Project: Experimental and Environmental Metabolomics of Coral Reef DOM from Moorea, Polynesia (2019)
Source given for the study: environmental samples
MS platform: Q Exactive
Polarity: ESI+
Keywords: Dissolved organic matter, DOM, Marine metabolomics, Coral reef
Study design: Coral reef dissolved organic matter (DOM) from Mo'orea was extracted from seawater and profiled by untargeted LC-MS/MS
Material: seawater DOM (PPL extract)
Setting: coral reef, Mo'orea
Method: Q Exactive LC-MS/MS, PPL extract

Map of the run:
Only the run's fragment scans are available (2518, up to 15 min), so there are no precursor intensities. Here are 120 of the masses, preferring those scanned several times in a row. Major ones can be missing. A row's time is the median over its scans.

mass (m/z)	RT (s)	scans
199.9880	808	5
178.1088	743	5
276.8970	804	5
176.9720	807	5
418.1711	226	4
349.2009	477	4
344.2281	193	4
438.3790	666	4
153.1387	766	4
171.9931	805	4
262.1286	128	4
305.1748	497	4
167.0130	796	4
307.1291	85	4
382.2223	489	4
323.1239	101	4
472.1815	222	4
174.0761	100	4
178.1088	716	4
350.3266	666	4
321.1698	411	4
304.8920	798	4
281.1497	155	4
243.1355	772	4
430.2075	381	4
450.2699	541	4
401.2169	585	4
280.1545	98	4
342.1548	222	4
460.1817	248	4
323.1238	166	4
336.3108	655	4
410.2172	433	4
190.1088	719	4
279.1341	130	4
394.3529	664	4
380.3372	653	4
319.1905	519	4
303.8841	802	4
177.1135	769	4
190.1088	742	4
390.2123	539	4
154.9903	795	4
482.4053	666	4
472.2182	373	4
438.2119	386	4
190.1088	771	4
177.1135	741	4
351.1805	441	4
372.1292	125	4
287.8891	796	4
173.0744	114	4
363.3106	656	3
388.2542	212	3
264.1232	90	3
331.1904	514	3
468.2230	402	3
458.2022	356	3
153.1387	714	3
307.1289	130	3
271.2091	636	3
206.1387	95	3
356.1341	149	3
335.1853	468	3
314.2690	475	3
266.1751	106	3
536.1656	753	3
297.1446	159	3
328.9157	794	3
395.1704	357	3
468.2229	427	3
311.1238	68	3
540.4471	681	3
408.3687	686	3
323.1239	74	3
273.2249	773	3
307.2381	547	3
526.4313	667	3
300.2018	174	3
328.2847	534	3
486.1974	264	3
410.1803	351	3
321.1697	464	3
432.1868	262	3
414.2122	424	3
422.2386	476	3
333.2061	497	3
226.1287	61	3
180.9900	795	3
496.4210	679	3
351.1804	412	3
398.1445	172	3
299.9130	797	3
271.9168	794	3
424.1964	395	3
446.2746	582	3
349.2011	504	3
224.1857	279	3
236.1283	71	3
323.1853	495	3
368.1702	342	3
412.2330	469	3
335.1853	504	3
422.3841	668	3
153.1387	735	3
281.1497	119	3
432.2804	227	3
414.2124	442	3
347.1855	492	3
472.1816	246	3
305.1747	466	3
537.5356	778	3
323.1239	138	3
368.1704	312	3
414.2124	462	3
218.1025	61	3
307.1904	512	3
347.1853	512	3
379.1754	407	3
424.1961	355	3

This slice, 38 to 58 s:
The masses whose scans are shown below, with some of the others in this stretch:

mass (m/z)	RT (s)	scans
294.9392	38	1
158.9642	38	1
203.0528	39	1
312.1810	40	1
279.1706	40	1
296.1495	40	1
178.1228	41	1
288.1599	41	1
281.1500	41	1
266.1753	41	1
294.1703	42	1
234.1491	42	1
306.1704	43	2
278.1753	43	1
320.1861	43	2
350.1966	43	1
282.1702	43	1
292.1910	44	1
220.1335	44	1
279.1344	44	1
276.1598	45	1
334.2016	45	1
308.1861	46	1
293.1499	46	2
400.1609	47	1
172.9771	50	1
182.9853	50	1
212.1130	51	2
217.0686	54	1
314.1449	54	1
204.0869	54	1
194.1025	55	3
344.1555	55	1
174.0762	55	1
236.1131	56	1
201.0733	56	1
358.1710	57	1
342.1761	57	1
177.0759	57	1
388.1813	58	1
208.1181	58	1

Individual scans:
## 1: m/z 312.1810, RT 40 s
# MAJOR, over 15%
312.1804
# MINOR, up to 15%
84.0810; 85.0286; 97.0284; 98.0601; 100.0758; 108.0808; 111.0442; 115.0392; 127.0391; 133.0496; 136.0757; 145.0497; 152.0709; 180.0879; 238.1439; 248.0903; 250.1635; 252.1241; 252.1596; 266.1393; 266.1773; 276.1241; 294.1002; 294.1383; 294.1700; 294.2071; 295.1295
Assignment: Best ion formula, uncertain: C16H26NO5+. (p = 0.81).
Peak assignments:
  312.1804 C16H26NO5+ (precursor)
  294.1700 C16H24NO4+
  266.1393 C14H20NO4+
  252.1596 C14H22NO3+
  252.1241 C13H18NO4+
  238.1439 C13H20NO3+
  152.0709 C8H10NO2+
  145.0497 C6H9O4+
  136.0757 C8H10NO+
  133.0496 C5H9O4+
  127.0391 C6H7O3+
  115.0392 C5H7O3+
  111.0442 C6H7O2+
  108.0808 C7H10N+
  100.0758 C5H10NO+
  98.0601 C5H8NO+
  97.0284 C5H5O2+
  85.0286 C4H5O2+
  84.0810 C5H10N+

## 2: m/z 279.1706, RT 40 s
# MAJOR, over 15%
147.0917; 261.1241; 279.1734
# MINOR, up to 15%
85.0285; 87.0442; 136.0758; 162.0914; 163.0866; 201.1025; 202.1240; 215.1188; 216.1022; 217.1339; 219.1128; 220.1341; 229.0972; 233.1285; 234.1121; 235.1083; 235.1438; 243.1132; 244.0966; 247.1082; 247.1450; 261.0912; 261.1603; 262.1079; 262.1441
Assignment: Neutral losses: H2O to 261.1603, C2H6O to 233.1285. Low-mass fragments fit 147.0917 C9H11N2+, 136.0758 C8H10NO+, 87.0442 C4H7O2+.

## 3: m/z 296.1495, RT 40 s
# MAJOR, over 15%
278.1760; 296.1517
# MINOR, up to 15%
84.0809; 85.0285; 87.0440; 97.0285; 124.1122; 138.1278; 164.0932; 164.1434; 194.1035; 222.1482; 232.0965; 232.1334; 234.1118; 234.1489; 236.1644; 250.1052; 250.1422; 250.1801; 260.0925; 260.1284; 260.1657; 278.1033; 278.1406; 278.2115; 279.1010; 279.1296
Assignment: Best ion formula, uncertain: C15H22NO5+.

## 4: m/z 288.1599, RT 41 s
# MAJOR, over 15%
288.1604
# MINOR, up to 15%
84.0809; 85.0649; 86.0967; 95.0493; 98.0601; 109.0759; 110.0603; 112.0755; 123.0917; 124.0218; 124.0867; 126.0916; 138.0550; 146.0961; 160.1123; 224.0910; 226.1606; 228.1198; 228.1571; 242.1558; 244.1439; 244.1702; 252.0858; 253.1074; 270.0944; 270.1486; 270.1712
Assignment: Likely formula C17H21NO3 ([M+H]+, ion C17H22NO3+). (p = 0.70).
Peak assignments:
  288.1604 C17H22NO3+ (precursor)
  270.1486 C17H20NO2+
  244.1702 C16H22NO+
  160.1123 C11H14N+
  146.0961 C10H12N+
  138.0550 C7H8NO2+
  126.0916 C7H12NO+
  112.0755 C6H10NO+
  110.0603 C6H8NO+
  98.0601 C5H8NO+
  95.0493 C6H7O+
  86.0967 C5H12N+
  85.0649 C5H9O+
  84.0809 C5H10N+

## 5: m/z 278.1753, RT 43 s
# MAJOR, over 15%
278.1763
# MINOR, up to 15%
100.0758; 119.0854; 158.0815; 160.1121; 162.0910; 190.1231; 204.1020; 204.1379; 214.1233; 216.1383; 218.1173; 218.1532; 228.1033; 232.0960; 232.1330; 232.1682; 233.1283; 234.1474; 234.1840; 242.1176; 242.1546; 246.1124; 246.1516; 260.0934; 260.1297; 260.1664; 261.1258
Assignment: Best ion formula, uncertain: C16H24NO3+.

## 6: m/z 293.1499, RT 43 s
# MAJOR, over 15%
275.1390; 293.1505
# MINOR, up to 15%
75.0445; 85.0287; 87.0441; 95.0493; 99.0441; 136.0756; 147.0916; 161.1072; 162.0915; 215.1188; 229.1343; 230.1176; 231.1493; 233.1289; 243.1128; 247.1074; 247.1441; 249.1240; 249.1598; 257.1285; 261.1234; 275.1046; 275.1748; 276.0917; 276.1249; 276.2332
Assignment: [M+H]+ of C15H20N2O4; best candidate, uncertain: Epiderstatin, CC1CC(C)C(O)=NC1=CC(=O)CC1CC(=O)N=C(O)C1. (p = 0.53).
Chance of each structure for C15H20N2O4 [M+H]+:
  Epiderstatin, CC1CC(C)C(O)=NC1=CC(=O)CC1CC(=O)N=C(O)C1, p=0.53
  CC1(C)CC(=N)C(=C(O)CC2CC(=O)NC(=O)C2)C(=O)C1, p=0.03
  something else, p=0.44
Peak assignments:
  293.1505 C15H21N2O4+ (precursor)
  275.1390 C15H19N2O3+
  261.1234 C14H17N2O3+
  257.1285 C15H17N2O2+
  249.1598 C14H21N2O2+
  247.1441 C14H19N2O2+
  247.1074 C13H15N2O3+
  243.1128 C14H15N2O2+
  233.1289 C13H17N2O2+
  231.1493 C14H19N2O+
  229.1343 C14H17N2O+
  85.0287 C4H5O2+

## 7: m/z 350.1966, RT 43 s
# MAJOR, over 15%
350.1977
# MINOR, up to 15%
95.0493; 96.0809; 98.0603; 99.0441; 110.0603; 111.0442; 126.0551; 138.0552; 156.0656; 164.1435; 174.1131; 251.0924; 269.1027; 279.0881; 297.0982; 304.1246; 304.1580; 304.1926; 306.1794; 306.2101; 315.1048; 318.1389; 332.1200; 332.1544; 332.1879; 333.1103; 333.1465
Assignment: Best ion formula, uncertain: C19H28NO5+. A better scan would help confirm this.

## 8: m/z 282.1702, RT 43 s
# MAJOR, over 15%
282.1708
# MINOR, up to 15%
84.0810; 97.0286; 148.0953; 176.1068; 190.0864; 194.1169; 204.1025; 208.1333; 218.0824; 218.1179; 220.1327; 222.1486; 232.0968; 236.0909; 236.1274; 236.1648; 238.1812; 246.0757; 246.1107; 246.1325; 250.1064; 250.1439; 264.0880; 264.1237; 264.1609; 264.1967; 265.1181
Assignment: Ion formula C15H24NO4+; adduct and structure open. A better scan would help confirm this.

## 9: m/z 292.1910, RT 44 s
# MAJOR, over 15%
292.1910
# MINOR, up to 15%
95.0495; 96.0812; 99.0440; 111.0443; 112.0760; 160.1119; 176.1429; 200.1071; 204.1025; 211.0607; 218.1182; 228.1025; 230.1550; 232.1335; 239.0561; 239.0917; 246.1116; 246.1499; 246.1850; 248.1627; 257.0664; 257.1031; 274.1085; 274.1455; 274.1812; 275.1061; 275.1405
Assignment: Best ion formula, uncertain: C17H26NO3+. A better scan would help confirm this.

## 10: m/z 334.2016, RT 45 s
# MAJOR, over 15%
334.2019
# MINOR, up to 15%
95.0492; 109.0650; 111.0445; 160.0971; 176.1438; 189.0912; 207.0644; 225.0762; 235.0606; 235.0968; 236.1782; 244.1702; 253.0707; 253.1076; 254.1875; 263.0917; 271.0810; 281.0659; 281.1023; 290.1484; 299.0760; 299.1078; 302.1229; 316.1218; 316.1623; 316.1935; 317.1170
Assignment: Best ion formula, uncertain: C19H28NO4+. A better scan would help confirm this.

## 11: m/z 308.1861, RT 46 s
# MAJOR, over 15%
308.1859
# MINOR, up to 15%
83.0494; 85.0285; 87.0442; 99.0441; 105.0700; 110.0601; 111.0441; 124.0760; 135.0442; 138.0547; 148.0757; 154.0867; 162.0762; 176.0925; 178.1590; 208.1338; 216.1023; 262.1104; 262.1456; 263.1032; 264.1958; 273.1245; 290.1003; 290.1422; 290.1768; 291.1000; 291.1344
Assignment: Ion formula C17H26NO4+; adduct and structure open. A better scan would help confirm this. (p = 0.94).
Peak assignments:
  308.1859 C17H26NO4+ (precursor)
  264.1958 C16H26NO2+
  208.1338 C12H18NO2+
  178.1590 C12H20N+
  176.0925 C7H14NO4+
  162.0762 C6H12NO4+
  154.0867 C8H12NO2+
  148.0757 C9H10NO+
  138.0547 C7H8NO2+
  135.0442 C8H7O2+
  124.0760 C7H10NO+
  111.0441 C6H7O2+
  110.0601 C6H8NO+
  105.0700 C8H9+
  99.0441 C5H7O2+
  87.0442 C4H7O2+
  85.0285 C4H5O2+
  83.0494 C5H7O+

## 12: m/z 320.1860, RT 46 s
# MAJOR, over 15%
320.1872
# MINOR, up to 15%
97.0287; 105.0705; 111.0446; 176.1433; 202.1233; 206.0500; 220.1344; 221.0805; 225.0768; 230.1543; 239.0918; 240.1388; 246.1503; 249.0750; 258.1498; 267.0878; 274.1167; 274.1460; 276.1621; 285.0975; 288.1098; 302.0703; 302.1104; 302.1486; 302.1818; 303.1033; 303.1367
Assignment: Best ion formula, uncertain: C18H26NO4+. A better scan would help confirm this.

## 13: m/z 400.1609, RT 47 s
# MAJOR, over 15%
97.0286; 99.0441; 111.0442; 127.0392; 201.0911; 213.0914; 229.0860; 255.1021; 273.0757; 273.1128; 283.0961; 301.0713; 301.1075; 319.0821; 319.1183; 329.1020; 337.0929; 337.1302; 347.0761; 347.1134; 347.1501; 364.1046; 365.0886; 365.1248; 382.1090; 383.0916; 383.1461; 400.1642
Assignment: Likely formula C18H22O9 ([M+NH4]+, ion C18H26NO9+). (p = 0.94).
Peak assignments:
  400.1642 C18H26NO9+ (precursor)
  347.1134 C18H19O7+
  337.0929 C16H17O8+
  329.1020 C18H17O6+
  319.1183 C17H19O6+
  319.0821 C16H15O7+
  301.1075 C17H17O5+
  301.0713 C16H13O6+
  283.0961 C17H15O4+
  273.1128 C16H17O4+
  273.0757 C15H13O5+
  255.1021 C16H15O3+
  213.0914 C14H13O2+
  201.0911 C13H13O2+
  127.0392 C6H7O3+
  111.0442 C6H7O2+
  99.0441 C5H7O2+
  97.0286 C5H5O2+

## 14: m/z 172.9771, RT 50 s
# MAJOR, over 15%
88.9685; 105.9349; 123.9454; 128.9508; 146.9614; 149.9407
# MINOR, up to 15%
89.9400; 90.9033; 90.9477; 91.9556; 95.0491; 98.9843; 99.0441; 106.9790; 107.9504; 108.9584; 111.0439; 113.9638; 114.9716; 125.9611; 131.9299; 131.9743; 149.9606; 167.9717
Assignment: Reads as inorganic or metal-containing ion. (p = 0.80)

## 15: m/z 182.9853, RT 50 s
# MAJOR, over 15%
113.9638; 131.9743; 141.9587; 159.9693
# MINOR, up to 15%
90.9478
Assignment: Reads as inorganic or metal-containing ion. (p = 0.80)

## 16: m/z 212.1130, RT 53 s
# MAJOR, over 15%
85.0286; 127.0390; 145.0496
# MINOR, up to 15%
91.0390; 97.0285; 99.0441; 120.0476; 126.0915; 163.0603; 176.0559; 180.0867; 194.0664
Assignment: [M+NH4]+ of C7H14O6; a weak lead is Methyl beta-galactoside, COC1OC(CO)C(O)C(O)C1O or something close to it. (p = 0.50). Class: Organooxygen compounds.
Peak assignments:
  180.0867 C6H14NO5+
  163.0603 C6H11O5+
  145.0496 C6H9O4+
  127.0390 C6H7O3+
  99.0441 C5H7O2+
  97.0285 C5H5O2+
  85.0286 C4H5O2+

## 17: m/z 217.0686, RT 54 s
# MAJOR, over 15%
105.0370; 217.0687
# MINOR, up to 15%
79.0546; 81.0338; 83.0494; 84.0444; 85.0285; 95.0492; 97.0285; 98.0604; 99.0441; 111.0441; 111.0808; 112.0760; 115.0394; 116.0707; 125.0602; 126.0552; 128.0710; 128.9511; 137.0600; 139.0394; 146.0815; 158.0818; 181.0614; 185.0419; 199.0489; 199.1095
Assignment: Comes out with scan 16, and the two masses fit one molecule, C7H14O6, as [M+NH4]+ there and [M+Na]+ here. So this ion is probably C7H14NaO6+.

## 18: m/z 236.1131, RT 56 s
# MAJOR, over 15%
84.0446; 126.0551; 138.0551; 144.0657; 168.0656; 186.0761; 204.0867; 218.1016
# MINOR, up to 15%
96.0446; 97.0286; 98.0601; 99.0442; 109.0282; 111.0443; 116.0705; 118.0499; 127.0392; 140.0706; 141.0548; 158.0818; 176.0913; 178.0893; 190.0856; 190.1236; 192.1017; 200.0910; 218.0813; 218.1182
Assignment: [M+H]+ of C9H17NO6; probably Methyl 2-acetamido-2-deoxy-glucopyranoside, COC1OC(CO)C(O)C(O)C1NC(C)=O or a near isomer. (p = 0.76). Class: Organooxygen compounds.
Peak assignments:
  218.1016 C9H16NO5+
  204.0867 C8H14NO5+
  200.0910 C9H14NO4+
  186.0761 C8H12NO4+
  176.0913 C7H14NO4+
  168.0656 C8H10NO3+
  158.0818 C7H12NO3+
  144.0657 C6H10NO3+
  141.0548 C7H9O3+
  140.0706 C7H10NO2+
  138.0551 C7H8NO2+
  127.0392 C6H7O3+
  126.0551 C6H8NO2+
  118.0499 C4H8NO3+
  116.0705 C5H10NO2+
  111.0443 C6H7O2+
  109.0282 C6H5O2+
  99.0442 C5H7O2+
  98.0601 C5H8NO+
  97.0286 C5H5O2+
  96.0446 C5H6NO+
  84.0446 C4H6NO+

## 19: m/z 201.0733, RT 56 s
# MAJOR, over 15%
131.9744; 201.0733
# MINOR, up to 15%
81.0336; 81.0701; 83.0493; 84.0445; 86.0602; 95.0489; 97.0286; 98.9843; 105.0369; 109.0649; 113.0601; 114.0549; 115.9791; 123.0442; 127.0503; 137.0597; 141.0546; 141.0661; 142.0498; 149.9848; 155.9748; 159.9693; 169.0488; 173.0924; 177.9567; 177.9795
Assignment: Best ion formula, uncertain: C7H14NaO5+.

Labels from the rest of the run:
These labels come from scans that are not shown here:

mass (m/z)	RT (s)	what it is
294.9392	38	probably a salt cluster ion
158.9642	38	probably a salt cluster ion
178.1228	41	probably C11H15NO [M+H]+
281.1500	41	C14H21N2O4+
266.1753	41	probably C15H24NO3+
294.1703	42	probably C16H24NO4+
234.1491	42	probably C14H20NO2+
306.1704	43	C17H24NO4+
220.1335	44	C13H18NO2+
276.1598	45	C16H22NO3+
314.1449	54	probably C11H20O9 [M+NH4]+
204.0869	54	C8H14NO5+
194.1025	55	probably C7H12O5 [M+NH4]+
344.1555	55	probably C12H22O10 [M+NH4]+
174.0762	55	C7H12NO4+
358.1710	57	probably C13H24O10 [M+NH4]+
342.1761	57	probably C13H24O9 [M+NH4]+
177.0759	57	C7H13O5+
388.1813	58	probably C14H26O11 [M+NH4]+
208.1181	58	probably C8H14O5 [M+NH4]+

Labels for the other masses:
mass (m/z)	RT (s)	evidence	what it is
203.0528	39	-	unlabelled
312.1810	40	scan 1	tentatively C16H26NO5+
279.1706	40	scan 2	unlabelled
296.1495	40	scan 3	tentatively C15H22NO5+
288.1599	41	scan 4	probably C17H21NO3 [M+H]+
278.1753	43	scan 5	tentatively C16H24NO3+
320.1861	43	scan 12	tentatively C18H26NO4+
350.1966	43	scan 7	tentatively C19H28NO5+
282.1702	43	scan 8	probably C15H24NO4+
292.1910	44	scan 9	tentatively C17H26NO3+
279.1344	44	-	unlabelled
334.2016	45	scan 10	tentatively C19H28NO4+
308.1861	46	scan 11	probably C17H26NO4+
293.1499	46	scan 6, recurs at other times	tentatively Epiderstatin, C15H20N2O4 [M+H]+ (perhaps background, or a peak's tail)
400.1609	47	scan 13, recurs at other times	probably C18H22O9 [M+NH4]+ (perhaps background, or a peak's tail)
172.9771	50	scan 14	probably an inorganic or metal-containing ion
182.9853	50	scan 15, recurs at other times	probably an inorganic or metal-containing ion (perhaps background, or a peak's tail)
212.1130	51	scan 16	tentatively Methyl beta-galactoside or an isomer, C7H14O6 [M+NH4]+
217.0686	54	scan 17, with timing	probably [M+Na]+ of the molecule that gives 212.1130 (tentatively Methyl beta-galactoside or an isomer)
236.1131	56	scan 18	likely Methyl 2-acetamido-2-deoxy-glucopyranoside or an isomer, C9H17NO6 [M+H]+
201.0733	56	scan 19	tentatively C7H14NaO5+

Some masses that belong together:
- At 51 s, 2 masses probably come from one molecule, tentatively Methyl beta-galactoside or an isomer (C7H14O6): 212.1130 [M+NH4]+ and 217.0686 [M+Na]+.